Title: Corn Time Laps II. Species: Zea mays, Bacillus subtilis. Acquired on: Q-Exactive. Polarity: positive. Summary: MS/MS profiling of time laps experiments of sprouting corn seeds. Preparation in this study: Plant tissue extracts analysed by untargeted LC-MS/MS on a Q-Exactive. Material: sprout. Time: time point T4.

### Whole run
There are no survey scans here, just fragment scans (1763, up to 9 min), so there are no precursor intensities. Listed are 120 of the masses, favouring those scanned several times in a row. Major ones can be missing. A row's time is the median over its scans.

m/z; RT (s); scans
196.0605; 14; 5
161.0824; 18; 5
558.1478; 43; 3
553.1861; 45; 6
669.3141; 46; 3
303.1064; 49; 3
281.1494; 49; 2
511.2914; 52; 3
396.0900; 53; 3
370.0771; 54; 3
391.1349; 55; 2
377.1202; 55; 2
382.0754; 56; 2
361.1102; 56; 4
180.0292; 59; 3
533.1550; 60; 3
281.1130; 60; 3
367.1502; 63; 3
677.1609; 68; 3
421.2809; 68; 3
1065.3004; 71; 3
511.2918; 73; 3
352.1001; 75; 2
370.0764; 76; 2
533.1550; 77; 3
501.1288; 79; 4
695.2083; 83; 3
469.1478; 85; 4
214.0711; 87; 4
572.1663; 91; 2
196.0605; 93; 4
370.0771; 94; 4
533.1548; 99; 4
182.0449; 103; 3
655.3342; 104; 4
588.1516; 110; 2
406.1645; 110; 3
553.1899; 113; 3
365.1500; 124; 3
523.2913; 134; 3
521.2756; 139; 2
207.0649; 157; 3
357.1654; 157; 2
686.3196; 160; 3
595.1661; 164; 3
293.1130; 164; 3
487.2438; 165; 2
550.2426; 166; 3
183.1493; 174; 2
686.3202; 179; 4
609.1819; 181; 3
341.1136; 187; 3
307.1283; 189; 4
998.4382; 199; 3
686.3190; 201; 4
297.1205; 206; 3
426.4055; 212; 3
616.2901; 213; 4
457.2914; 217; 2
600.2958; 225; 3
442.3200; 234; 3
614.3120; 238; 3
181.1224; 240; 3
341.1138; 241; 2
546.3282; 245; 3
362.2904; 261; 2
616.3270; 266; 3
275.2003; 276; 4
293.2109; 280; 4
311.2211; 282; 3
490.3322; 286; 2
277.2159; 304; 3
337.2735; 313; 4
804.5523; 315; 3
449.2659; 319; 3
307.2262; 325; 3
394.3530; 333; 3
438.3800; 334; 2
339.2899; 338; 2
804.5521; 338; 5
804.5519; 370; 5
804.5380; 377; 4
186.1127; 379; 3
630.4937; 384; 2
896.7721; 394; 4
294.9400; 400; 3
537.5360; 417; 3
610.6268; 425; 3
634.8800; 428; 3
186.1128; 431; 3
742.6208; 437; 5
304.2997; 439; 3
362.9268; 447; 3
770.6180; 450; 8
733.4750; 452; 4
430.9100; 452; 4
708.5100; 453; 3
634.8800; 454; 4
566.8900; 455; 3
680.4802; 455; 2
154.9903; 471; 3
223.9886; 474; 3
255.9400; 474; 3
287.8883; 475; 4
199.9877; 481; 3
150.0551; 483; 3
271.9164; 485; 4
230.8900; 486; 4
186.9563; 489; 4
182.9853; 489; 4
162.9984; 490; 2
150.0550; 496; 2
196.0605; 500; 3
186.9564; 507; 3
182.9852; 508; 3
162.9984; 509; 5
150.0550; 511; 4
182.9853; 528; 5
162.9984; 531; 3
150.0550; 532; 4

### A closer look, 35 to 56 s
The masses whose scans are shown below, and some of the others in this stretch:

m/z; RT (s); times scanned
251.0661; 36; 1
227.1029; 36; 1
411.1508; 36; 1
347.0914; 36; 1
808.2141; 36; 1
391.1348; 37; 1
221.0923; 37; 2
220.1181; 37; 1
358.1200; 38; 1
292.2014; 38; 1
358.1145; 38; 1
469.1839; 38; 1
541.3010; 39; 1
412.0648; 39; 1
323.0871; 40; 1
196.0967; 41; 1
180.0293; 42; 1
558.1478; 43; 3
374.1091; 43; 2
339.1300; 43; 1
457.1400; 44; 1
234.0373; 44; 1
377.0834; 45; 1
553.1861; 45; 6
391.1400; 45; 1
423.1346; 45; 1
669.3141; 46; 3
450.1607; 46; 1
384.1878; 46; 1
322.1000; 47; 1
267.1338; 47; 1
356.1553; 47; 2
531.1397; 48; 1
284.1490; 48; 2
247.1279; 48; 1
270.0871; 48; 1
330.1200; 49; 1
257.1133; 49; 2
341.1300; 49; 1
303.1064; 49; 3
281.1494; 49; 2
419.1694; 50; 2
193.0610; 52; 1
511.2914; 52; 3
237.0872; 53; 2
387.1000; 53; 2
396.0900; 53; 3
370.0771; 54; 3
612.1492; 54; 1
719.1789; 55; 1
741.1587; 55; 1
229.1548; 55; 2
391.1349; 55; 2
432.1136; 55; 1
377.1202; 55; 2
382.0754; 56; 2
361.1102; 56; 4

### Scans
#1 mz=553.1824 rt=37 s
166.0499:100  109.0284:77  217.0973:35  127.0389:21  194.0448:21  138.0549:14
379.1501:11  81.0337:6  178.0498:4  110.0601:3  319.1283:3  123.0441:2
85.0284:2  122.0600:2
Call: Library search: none. Formula: undetermined. Low-mass fragments fit 127.0389 C6H7O3+, 109.0284 C6H5O2+, 81.0337 C5H5O+.

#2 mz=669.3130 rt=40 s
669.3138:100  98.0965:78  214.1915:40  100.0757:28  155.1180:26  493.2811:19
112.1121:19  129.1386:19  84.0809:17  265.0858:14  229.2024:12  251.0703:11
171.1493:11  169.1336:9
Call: Likely formula C34H44N4O10 ([M+H]+, ion C34H45N4O10+).
Peak assignments: 84.0809 C5H10N+; 98.0965 C6H12N+; 100.0757 C5H10NO+; 112.1121 C7H14N+; 129.1386 C7H17N2+; 155.1180 C8H15N2O+; 169.1336 C9H17N2O+; 171.1493 C9H19N2O+; 214.1915 C11H24N3O+; 229.2024 C11H25N4O+; 251.0703 C16H11O3+; 265.0858 C17H13O3+; 493.2811 C28H37N4O4+ (loss of C6H8O6); 669.3138 precursor

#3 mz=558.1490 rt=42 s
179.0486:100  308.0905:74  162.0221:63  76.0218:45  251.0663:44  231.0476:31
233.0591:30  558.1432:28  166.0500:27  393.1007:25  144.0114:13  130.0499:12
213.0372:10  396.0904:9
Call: Best ion formula, uncertain: C21H28N5O11S+.
Peak assignments: 76.0218 C2H6NS+; 130.0499 C5H8NO3+; 144.0114 C5H6NO2S+; 162.0221 C5H8NO3S+; 166.0500 C8H8NO3+; 213.0372 C13H9OS+; 231.0476 C13H11O2S+; 251.0663 C11H11N2O5+

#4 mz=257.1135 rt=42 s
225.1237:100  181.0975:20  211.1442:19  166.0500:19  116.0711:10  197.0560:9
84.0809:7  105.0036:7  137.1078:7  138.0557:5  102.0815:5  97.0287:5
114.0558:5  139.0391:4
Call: Best ion formula, uncertain: C11H17N2O5+.

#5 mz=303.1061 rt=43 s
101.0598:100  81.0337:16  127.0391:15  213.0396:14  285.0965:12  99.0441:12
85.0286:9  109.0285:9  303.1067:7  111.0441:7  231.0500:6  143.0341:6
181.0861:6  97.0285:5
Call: Best ion formula, uncertain: C13H19O8+. This ion alone may not settle the call.
Peak assignments: 81.0337 C5H5O+; 85.0286 C4H5O2+; 97.0285 C5H5O2+; 99.0441 C5H7O2+; 101.0598 C5H9O2+; 109.0285 C6H5O2+ (loss of C7H14O6); 111.0441 C6H7O2+ (loss of C7H12O6); 127.0391 C6H7O3+ (loss of C7H12O5); 143.0341 C6H7O4+ (loss of C7H12O4); 181.0861 C10H13O3+ (loss of C3H6O5); 213.0396 C9H9O6+ (loss of C4H10O2); 231.0500 C9H11O7+ (loss of C4H8O); 285.0965 C13H17O7+ (loss of H2O); 303.1067 precursor

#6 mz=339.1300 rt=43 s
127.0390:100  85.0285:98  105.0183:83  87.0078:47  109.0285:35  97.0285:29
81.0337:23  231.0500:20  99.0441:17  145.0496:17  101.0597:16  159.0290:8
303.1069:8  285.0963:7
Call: Likely formula C13H22O10 ([M+H]+, ion C13H23O10+).
Peak assignments: 81.0337 C5H5O+; 85.0285 C4H5O2+; 87.0078 C3H3O3+; 97.0285 C5H5O2+; 99.0441 C5H7O2+; 101.0597 C5H9O2+; 105.0183 C3H5O4+; 109.0285 C6H5O2+; 127.0390 C6H7O3+; 145.0496 C6H9O4+ (loss of C7H14O6); 159.0290 C6H7O5+ (loss of C7H16O5); 285.0963 C13H17O7+ (loss of 3 H2O); 303.1069 C13H19O8+ (loss of 2 H2O)

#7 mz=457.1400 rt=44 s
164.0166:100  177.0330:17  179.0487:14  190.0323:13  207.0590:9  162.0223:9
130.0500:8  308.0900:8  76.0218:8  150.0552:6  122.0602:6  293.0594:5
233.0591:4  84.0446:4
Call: Best ion formula, uncertain: C18H25N4O8S+.
Peak assignments: 76.0218 C2H6NS+; 122.0602 C7H8NO+; 130.0500 C5H8NO3+; 150.0552 C8H8NO2+; 162.0223 C5H8NO3S+; 164.0166 C8H6NOS+; 190.0323 C10H8NOS+; 207.0590 C10H11N2OS+; 293.0594 C13H13N2O4S+ (loss of C5H12N2O4); 308.0900 C10H18N3O6S+ (loss of C8H7NO2)
Possible structures for C18H24N4O8S [M+H]+ (probability): NC(CCC(=O)NC(CSC(Cc1ccc(O)cc1)=NO)C(=O)NCC(=O)O)C(=O)O, p=5%; NC(CCC(=O)NC(CSC(O)CC(=O)c1cccnc1)C(=O)NCC(=O)O)C(=O)O (in silico), p=5%; none of these, p=90%

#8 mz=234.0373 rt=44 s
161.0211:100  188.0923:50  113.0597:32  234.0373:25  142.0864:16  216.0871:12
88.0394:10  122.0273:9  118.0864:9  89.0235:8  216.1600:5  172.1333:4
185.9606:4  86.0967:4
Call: [M+Na]+ of C9H9NO5; best candidate, uncertain: DIMBOA, COc1ccc2c(c1)OC(O)C(=O)N2O. This ion alone may not settle the call.
Peak assignments: 88.0394 C3H6NO2+ (loss of C6H3NaO3); 89.0235 C3H5O3+ (loss of C6H4NNaO2); 113.0597 C6H9O2+ (loss of C3NNaO3); 161.0211 C7H6NaO3+ (loss of C2H3NO2); 234.0373 precursor

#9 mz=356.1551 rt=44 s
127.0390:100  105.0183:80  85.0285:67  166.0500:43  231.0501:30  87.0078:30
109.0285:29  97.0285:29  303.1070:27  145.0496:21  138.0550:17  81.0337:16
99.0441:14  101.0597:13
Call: Comes out with scan 6, and together they fit one molecule, C13H22O10, as [M+H]+ there and [M+NH4]+ here. So this ion is probably C13H26NO10+.
Peak assignments: 81.0337 C5H5O+; 85.0285 C4H5O2+; 87.0078 C3H3O3+; 97.0285 C5H5O2+; 99.0441 C5H7O2+; 101.0597 C5H9O2+; 105.0183 C3H5O4+; 109.0285 C6H5O2+; 127.0390 C6H7O3+; 145.0496 C6H9O4+; 166.0500 C8H8NO3+; 303.1070 C13H19O8+ (loss of 2 H2O + NH3)

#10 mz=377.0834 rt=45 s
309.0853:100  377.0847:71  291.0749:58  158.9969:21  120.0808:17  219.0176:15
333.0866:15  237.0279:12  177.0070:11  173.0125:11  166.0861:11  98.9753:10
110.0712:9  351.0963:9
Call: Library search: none. Formula: undetermined. Low-mass fragments fit 120.0808 C8H10N+, 110.0712 C5H8N3+.

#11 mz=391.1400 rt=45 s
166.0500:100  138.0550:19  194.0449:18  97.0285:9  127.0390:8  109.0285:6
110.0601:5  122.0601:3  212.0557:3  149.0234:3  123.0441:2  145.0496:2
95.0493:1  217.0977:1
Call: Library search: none. Formula candidates: C21H19N4O4+, score 0.57. Assuming C21H19N4O4+: fragments: 194.0449 C9H8NO4+, 166.0500 C8H8NO3+, 138.0550 C7H8NO2+, 127.0390 C6H7O3+, 110.0601 C6H8NO+, 109.0285 C6H5O2+, 97.0285 C5H5O2+.

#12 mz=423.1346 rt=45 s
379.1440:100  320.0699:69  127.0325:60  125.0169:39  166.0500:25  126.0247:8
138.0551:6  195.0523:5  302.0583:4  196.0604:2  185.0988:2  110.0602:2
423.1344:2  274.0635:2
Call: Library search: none. Formula candidates: C18H23N4O6S+, score 0.10. Neutral losses: CO2 to 379.1440. Low-mass fragments fit 138.0551 C7H8NO2+.

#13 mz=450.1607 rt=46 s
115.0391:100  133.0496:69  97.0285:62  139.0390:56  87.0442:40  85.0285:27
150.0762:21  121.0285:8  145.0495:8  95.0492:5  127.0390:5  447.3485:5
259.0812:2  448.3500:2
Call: Ion formula C18H28NO12+; adduct and structure open.
Peak assignments: 85.0285 C4H5O2+; 87.0442 C4H7O2+; 95.0492 C6H7O+; 97.0285 C5H5O2+; 115.0391 C5H7O3+; 121.0285 C7H5O2+; 127.0390 C6H7O3+; 133.0496 C5H9O4+; 139.0390 C7H7O3+; 145.0495 C6H9O4+; 150.0762 C5H12NO4+

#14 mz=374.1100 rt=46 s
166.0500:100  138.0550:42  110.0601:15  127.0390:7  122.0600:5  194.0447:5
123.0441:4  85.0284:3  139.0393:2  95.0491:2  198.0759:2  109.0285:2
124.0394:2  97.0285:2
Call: Likely DIMBOA + O-Hex, COc1ccc2c(c1)OC(OC1OC(CO)C(O)C(O)C1O)C(=O)N2O or a close isomer (C15H19NO10, [M+H]+).
Peak assignments: 110.0601 C6H8NO+; 122.0600 C7H8NO+; 127.0390 C6H7O3+; 138.0550 C7H8NO2+; 166.0500 C8H8NO3+; 194.0447 C9H8NO4+ (loss of C6H12O6)

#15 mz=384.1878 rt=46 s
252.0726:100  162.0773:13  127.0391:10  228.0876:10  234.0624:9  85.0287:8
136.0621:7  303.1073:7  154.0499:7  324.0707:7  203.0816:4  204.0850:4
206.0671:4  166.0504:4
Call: Best ion formula, uncertain: C15H30NO10+. A better scan would help confirm this.
Peak assignments: 85.0287 C4H5O2+; 127.0391 C6H7O3+; 154.0499 C7H8NO3+; 252.0726 C8H14NO8+ (loss of C7H16O2); 303.1073 C13H19O8+

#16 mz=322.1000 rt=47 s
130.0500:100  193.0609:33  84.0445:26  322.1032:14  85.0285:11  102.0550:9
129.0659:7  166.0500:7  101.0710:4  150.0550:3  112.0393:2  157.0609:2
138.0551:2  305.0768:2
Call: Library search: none. Formula candidates: C12H17N3NaO6+, score 0.14. Low-mass fragments fit 130.0500 C5H8NO3+, 129.0659 C5H9N2O2+, 102.0550 C4H8NO2+, 85.0285 C4H5O2+, 84.0445 C4H6NO+.

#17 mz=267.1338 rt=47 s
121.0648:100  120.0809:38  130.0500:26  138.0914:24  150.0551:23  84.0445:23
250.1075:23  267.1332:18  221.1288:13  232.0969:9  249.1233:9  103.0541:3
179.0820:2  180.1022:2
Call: [M+H]+ of C13H18N2O4; best candidate, uncertain: gamma-glutamyltyramine, NC(CCC(=O)NCCc1ccc(O)cc1)C(=O)O.
Peak assignments: 84.0445 C4H6NO+ (loss of C9H13NO3); 120.0809 C8H10N+ (loss of C5H9NO4); 121.0648 C8H9O+ (loss of C5H10N2O3); 130.0500 C5H8NO3+ (loss of C8H11NO); 138.0914 C8H12NO+ (loss of C5H7NO3); 150.0551 C8H8NO2+ (loss of C5H11NO2); 221.1288 C12H17N2O2+ (loss of CH2O2); 232.0969 C13H14NO3+ (loss of H2O + NH3); 249.1233 C13H17N2O3+ (loss of H2O); 250.1075 C13H16NO4+ (loss of NH3); 267.1332 precursor
Possible structures for C13H18N2O4 [M+H]+ (probability): gamma-glutamyltyramine, NC(CCC(=O)NCCc1ccc(O)cc1)C(=O)O, p=69%; NC(=O)CCC(NCCc1ccc(O)cc1)C(=O)O, p=3%; none of these, p=28%

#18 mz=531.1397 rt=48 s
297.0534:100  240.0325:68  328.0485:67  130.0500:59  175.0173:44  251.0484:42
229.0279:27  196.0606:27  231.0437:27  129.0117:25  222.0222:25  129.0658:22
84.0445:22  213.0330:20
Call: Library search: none. Formula: undetermined. Low-mass fragments fit 130.0500 C5H8NO3+, 129.0658 C5H9N2O2+, 84.0445 C4H6NO+.

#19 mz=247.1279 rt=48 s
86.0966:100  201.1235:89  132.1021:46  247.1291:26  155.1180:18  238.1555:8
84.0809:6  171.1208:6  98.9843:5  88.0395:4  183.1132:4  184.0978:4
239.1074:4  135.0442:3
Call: Likely formula C10H18N2O5 ([M+H]+, ion C10H19N2O5+).
Peak assignments: 84.0809 C5H10N+ (loss of C5H9NO5); 86.0966 C5H12N+ (loss of C5H7NO5); 88.0395 C3H6NO2+ (loss of C7H13NO3); 132.1021 C6H14NO2+ (loss of C4H5NO3); 155.1180 C8H15N2O+ (loss of C2H4O4); 183.1132 C9H15N2O2+ (loss of CH2O2 + H2O); 184.0978 C9H14NO3+ (loss of CH5NO2); 201.1235 C9H17N2O3+ (loss of CH2O2); 247.1291 precursor
Possible structures for C10H18N2O5 [M+H]+ (probability): beta-Aspartylleucine, CC(C)CC(NC(=O)CC(N)C(=O)O)C(=O)O, p=43%; Asp-Ile, CCC(C)C(NC(=O)C(N)CC(=O)O)C(=O)O, p=3%; none of these, p=54%

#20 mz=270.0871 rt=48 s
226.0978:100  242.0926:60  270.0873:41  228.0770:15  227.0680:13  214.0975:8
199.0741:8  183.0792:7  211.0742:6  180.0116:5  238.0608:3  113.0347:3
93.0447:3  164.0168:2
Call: Formula only (level 4): C14H11N3O3, [M+H]+.
Peak assignments: 214.0975 C12H12N3O+ (loss of C2O2); 226.0978 C13H12N3O+ (loss of CO2); 227.0680 C12H9N3O2+•; 228.0770 C12H10N3O2+ (loss of C2H2O); 242.0926 C13H12N3O2+ (loss of CO); 270.0873 precursor

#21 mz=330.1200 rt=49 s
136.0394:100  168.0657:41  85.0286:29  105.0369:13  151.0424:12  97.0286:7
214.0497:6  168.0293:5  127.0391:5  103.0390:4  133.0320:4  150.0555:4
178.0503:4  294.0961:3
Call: Likely formula C14H19NO8 ([M+H]+, ion C14H20NO8+).
Peak assignments: 85.0286 C4H5O2+; 97.0286 C5H5O2+; 103.0390 C4H7O3+; 127.0391 C6H7O3+; 136.0394 C7H6NO2+ (loss of C7H14O6); 168.0293 C7H6NO4+ (loss of C7H14O4); 168.0657 C8H10NO3+ (loss of C6H10O5); 214.0497 C12H8NO3+
Possible structures for C14H19NO8 [M+H]+ (probability): COC(=O)c1cccc(OC2OC(CO)C(O)C(O)C2O)c1N (in silico), p=15%; COC(=O)c1cc(N)ccc1OC1OC(CO)C(O)C(O)C1O, p=9%; none of these, p=76%

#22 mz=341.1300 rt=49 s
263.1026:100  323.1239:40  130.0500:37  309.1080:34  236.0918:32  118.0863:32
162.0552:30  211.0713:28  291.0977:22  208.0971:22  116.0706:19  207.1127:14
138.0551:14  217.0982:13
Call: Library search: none. Formula: undetermined. Low-mass fragments fit 138.0551 C7H8NO2+, 130.0500 C5H8NO3+, 118.0863 C5H12NO2+, 116.0706 C5H10NO2+.

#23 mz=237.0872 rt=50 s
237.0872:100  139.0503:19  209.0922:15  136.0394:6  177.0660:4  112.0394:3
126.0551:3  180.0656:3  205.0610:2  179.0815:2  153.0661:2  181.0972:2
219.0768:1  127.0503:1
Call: Ion formula C11H13N2O4+; adduct and structure open.
Peak assignments: 112.0394 C5H6NO2+ (loss of C6H7NO2); 126.0551 C6H8NO2+ (loss of C5H5NO2); 127.0503 C5H7N2O2+ (loss of C6H6O2); 136.0394 C7H6NO2+ (loss of C4H7NO2); 139.0503 C6H7N2O2+ (loss of C5H6O2); 153.0661 C7H9N2O2+ (loss of C4H4O2); 177.0660 C9H9N2O2+ (loss of C2H4O2); 179.0815 C9H11N2O2+ (loss of C2H2O2); 180.0656 C9H10NO3+ (loss of C2H3NO); 181.0972 C9H13N2O2+ (loss of C2O2); 205.0610 C10H9N2O3+ (loss of CH4O); 209.0922 C10H13N2O3+ (loss of CO); 219.0768 C11H11N2O3+ (loss of H2O); 237.0872 precursor

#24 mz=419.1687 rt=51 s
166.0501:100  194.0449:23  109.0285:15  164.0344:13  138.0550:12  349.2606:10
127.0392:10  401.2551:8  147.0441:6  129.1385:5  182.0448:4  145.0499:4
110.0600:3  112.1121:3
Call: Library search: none. Formula: undetermined. Low-mass fragments fit 138.0550 C7H8NO2+, 127.0392 C6H7O3+, 109.0285 C6H5O2+.

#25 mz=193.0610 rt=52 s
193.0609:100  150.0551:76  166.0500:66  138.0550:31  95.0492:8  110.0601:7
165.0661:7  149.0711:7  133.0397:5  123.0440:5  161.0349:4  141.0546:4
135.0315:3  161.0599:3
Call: Likely formula C9H8N2O3 ([M+H]+, ion C9H9N2O3+).
Peak assignments: 95.0492 C6H7O+ (loss of C3H2N2O2); 110.0601 C6H8NO+ (loss of C3HNO2); 123.0440 C7H7O2+ (loss of C2H2N2O); 133.0397 C7H5N2O+ (loss of C2H4O2); 138.0550 C7H8NO2+ (loss of C2HNO); 149.0711 C8H9N2O+ (loss of CO2); 150.0551 C8H8NO2+ (loss of HNCO); 161.0349 C8H5N2O2+ (loss of CH4O); 165.0661 C8H9N2O2+ (loss of CO); 166.0500 C8H8NO3+ (loss of HCN); 193.0609 precursor

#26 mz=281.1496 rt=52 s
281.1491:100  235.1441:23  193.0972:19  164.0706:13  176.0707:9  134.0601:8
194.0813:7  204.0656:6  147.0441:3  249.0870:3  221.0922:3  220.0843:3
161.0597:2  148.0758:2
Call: Best ion formula, uncertain: C14H21N2O4+.
Peak assignments: 134.0601 C8H8NO+ (loss of C6H13NO3); 147.0441 C9H7O2+ (loss of C5H14N2O2); 148.0758 C9H10NO+ (loss of C5H11NO3); 161.0597 C10H9O2+ (loss of C4H12N2O2); 164.0706 C9H10NO2+ (loss of C5H11NO2); 176.0707 C10H10NO2+ (loss of C4H11NO2); 193.0972 C10H13N2O2+ (loss of C4H8O2); 194.0813 C10H12NO3+ (loss of C4H9NO); 204.0656 C11H10NO3+; 220.0843 C11H12N2O3+•; 221.0922 C11H13N2O3+ (loss of C3H8O); 235.1441 C13H19N2O2+ (loss of CH2O2); 281.1491 precursor
Possible structures for C14H20N2O4 [M+H]+ (probability): CC(C)NCC(=O)NC(Cc1ccc(O)cc1)C(=O)O, p=18%; none of these, p=82%

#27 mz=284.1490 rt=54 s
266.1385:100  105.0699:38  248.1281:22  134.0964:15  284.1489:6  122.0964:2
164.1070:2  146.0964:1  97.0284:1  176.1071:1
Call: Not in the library, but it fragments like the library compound (OCC(O)C(O)C(O)C(CO)NCCc1ccccc1) offset by -2.0157 = -H2. (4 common, 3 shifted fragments) That gives C14H21NO5 ([M+H]+). Probably two fewer hydrogens (one more ring or double bond); the site is not known.
Peak assignments: 105.0699 C8H9+ (loss of C6H13NO5); 122.0964 C8H12N+ (loss of C6H10O5); 134.0964 C9H12N+ (loss of C5H10O5); 146.0964 C10H12N+ (loss of C4H10O5); 164.1070 C10H14NO+ (loss of C4H8O4); 248.1281 C14H18NO3+ (loss of 2 H2O); 266.1385 C14H20NO4+ (loss of H2O); 284.1489 precursor

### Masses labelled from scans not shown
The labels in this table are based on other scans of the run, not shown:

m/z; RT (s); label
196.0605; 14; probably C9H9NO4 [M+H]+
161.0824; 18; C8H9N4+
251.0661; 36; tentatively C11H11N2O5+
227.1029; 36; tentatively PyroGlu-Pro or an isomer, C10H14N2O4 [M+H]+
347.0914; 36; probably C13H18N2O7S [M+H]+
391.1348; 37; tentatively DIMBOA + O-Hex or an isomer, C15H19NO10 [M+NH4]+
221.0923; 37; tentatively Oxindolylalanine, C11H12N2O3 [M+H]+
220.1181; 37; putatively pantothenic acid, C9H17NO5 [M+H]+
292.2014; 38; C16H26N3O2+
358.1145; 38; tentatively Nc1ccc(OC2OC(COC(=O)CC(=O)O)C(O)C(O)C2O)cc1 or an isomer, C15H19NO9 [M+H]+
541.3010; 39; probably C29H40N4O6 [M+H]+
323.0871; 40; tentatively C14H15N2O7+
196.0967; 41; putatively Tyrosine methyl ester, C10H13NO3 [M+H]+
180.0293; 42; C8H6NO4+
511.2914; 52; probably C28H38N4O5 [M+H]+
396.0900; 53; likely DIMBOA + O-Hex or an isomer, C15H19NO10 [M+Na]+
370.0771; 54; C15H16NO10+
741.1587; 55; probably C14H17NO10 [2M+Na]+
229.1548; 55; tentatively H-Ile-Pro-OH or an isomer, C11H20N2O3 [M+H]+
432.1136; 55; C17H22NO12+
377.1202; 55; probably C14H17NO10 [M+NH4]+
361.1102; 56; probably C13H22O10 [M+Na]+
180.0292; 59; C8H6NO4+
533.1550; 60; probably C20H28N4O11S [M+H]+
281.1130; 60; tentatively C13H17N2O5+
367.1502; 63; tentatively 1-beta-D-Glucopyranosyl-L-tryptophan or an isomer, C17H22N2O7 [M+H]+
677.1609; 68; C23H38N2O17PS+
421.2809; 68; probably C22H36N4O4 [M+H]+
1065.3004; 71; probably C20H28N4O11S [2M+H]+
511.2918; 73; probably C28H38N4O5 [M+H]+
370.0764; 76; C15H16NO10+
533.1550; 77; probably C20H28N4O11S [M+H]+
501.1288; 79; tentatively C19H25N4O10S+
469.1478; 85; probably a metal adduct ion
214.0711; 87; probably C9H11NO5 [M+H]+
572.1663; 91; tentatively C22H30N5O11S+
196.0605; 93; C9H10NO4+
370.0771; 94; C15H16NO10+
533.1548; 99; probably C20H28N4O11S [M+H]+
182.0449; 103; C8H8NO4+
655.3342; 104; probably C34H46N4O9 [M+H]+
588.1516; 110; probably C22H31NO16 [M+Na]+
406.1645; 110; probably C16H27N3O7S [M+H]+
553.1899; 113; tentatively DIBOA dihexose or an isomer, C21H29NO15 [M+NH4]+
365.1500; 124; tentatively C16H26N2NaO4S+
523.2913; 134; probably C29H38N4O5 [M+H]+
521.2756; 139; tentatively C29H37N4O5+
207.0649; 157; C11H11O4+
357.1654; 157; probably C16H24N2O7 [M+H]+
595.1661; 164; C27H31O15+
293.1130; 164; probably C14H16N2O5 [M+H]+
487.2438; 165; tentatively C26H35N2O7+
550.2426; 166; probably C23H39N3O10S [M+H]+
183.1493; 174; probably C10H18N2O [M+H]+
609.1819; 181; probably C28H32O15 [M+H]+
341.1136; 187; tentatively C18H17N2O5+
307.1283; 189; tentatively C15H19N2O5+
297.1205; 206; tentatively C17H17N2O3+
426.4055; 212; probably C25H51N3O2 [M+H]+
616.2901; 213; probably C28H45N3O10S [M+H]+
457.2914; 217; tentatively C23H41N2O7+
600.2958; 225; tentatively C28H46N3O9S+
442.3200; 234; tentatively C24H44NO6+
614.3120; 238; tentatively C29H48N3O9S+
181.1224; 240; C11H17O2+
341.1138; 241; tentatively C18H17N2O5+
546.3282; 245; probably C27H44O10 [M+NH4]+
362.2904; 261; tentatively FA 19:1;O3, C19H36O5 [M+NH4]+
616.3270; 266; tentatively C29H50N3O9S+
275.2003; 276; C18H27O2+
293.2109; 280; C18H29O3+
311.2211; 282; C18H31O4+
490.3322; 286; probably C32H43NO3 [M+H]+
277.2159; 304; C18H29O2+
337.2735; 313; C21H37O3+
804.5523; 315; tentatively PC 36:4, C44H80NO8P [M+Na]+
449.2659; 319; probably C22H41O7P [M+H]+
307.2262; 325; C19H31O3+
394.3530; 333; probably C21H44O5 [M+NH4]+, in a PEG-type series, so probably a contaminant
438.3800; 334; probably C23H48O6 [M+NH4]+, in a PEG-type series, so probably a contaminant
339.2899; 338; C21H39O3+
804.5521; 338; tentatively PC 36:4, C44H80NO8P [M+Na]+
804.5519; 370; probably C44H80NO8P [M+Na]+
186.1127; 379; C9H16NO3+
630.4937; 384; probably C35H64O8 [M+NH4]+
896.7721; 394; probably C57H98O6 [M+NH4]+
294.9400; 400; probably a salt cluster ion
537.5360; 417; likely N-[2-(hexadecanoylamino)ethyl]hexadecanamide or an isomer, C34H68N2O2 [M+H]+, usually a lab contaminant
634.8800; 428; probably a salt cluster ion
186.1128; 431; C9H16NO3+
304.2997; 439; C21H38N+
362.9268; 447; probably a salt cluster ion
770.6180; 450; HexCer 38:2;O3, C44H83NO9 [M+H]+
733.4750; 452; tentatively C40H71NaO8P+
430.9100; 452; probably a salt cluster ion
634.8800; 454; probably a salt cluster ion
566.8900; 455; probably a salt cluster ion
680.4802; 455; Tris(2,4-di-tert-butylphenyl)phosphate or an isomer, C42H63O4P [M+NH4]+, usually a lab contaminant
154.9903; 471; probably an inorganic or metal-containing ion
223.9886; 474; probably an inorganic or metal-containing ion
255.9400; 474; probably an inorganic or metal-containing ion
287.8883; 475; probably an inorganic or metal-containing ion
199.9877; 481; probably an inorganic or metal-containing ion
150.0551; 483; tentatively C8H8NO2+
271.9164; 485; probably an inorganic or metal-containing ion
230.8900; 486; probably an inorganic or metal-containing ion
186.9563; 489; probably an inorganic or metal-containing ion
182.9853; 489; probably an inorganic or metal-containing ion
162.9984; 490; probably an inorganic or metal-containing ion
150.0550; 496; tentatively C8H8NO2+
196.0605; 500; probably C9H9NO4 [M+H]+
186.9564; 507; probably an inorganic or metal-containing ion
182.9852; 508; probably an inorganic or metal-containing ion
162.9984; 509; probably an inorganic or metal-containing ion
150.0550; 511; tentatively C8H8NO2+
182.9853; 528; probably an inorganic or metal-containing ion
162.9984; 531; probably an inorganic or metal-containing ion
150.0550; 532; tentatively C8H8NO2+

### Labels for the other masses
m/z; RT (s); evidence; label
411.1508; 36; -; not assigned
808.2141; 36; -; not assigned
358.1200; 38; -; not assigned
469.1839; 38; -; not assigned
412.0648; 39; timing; probably [M+K]+ of the molecule that gives 374.1091 (likely DIMBOA + O-Hex or an isomer)
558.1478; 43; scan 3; tentatively C21H28N5O11S+
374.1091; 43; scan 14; likely DIMBOA + O-Hex or an isomer, C15H19NO10 [M+H]+
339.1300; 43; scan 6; probably C13H22O10 [M+H]+
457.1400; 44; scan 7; tentatively C18H25N4O8S+
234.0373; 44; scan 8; tentatively DIMBOA, C9H9NO5 [M+Na]+
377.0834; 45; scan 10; not assigned
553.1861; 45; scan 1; not assigned
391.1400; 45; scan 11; not assigned
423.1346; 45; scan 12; not assigned
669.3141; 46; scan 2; probably C34H44N4O10 [M+H]+
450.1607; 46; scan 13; C18H28NO12+
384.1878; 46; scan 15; tentatively C15H30NO10+
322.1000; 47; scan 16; not assigned
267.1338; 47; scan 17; tentatively gamma-glutamyltyramine, C13H18N2O4 [M+H]+
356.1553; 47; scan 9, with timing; probably [M+NH4]+ of the molecule that gives 339.1300 (C13H22O10)
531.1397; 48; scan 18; not assigned
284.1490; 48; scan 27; probably C14H21NO5 [M+H]+
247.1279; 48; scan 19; probably C10H18N2O5 [M+H]+
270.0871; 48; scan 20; probably C14H11N3O3 [M+H]+
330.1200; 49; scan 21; probably C14H19NO8 [M+H]+
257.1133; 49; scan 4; tentatively C11H17N2O5+
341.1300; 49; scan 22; not assigned
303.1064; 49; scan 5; tentatively C13H19O8+
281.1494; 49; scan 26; tentatively C14H21N2O4+
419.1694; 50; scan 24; not assigned
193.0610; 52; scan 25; probably C9H8N2O3 [M+H]+
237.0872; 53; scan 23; C11H13N2O4+
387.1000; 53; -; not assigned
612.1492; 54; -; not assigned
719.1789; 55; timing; probably [2M+H]+ of the molecule that gives 377.1202 (C14H17NO10)
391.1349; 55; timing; probably [M+NH4]+ of the molecule that gives 396.0900 (likely DIMBOA + O-Hex or an isomer)
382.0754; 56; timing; probably [M+Na]+ of the molecule that gives 377.1202 (C14H17NO10)
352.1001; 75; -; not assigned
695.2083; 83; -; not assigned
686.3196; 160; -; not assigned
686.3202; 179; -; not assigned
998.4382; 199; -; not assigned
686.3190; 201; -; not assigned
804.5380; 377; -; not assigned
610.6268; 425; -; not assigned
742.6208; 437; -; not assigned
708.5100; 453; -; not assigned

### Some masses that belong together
- At 43 s, 2 masses probably come from one molecule, likely DIMBOA + O-Hex or an isomer (C15H19NO10): 374.1091 [M+H]+ and 412.0648 [M+K]+.
- At 43 s, 2 masses probably come from one molecule, C13H22O10: 339.1300 [M+H]+ and 356.1553 [M+NH4]+.
- At 53 s, 2 masses probably come from one molecule, likely DIMBOA + O-Hex or an isomer (C15H19NO10): 396.0900 [M+Na]+ and 391.1349 [M+NH4]+.
- At 55 s, 3 masses probably come from one molecule, C14H17NO10: 377.1202 [M+NH4]+, 382.0754 [M+Na]+ and 719.1789 [2M+H]+.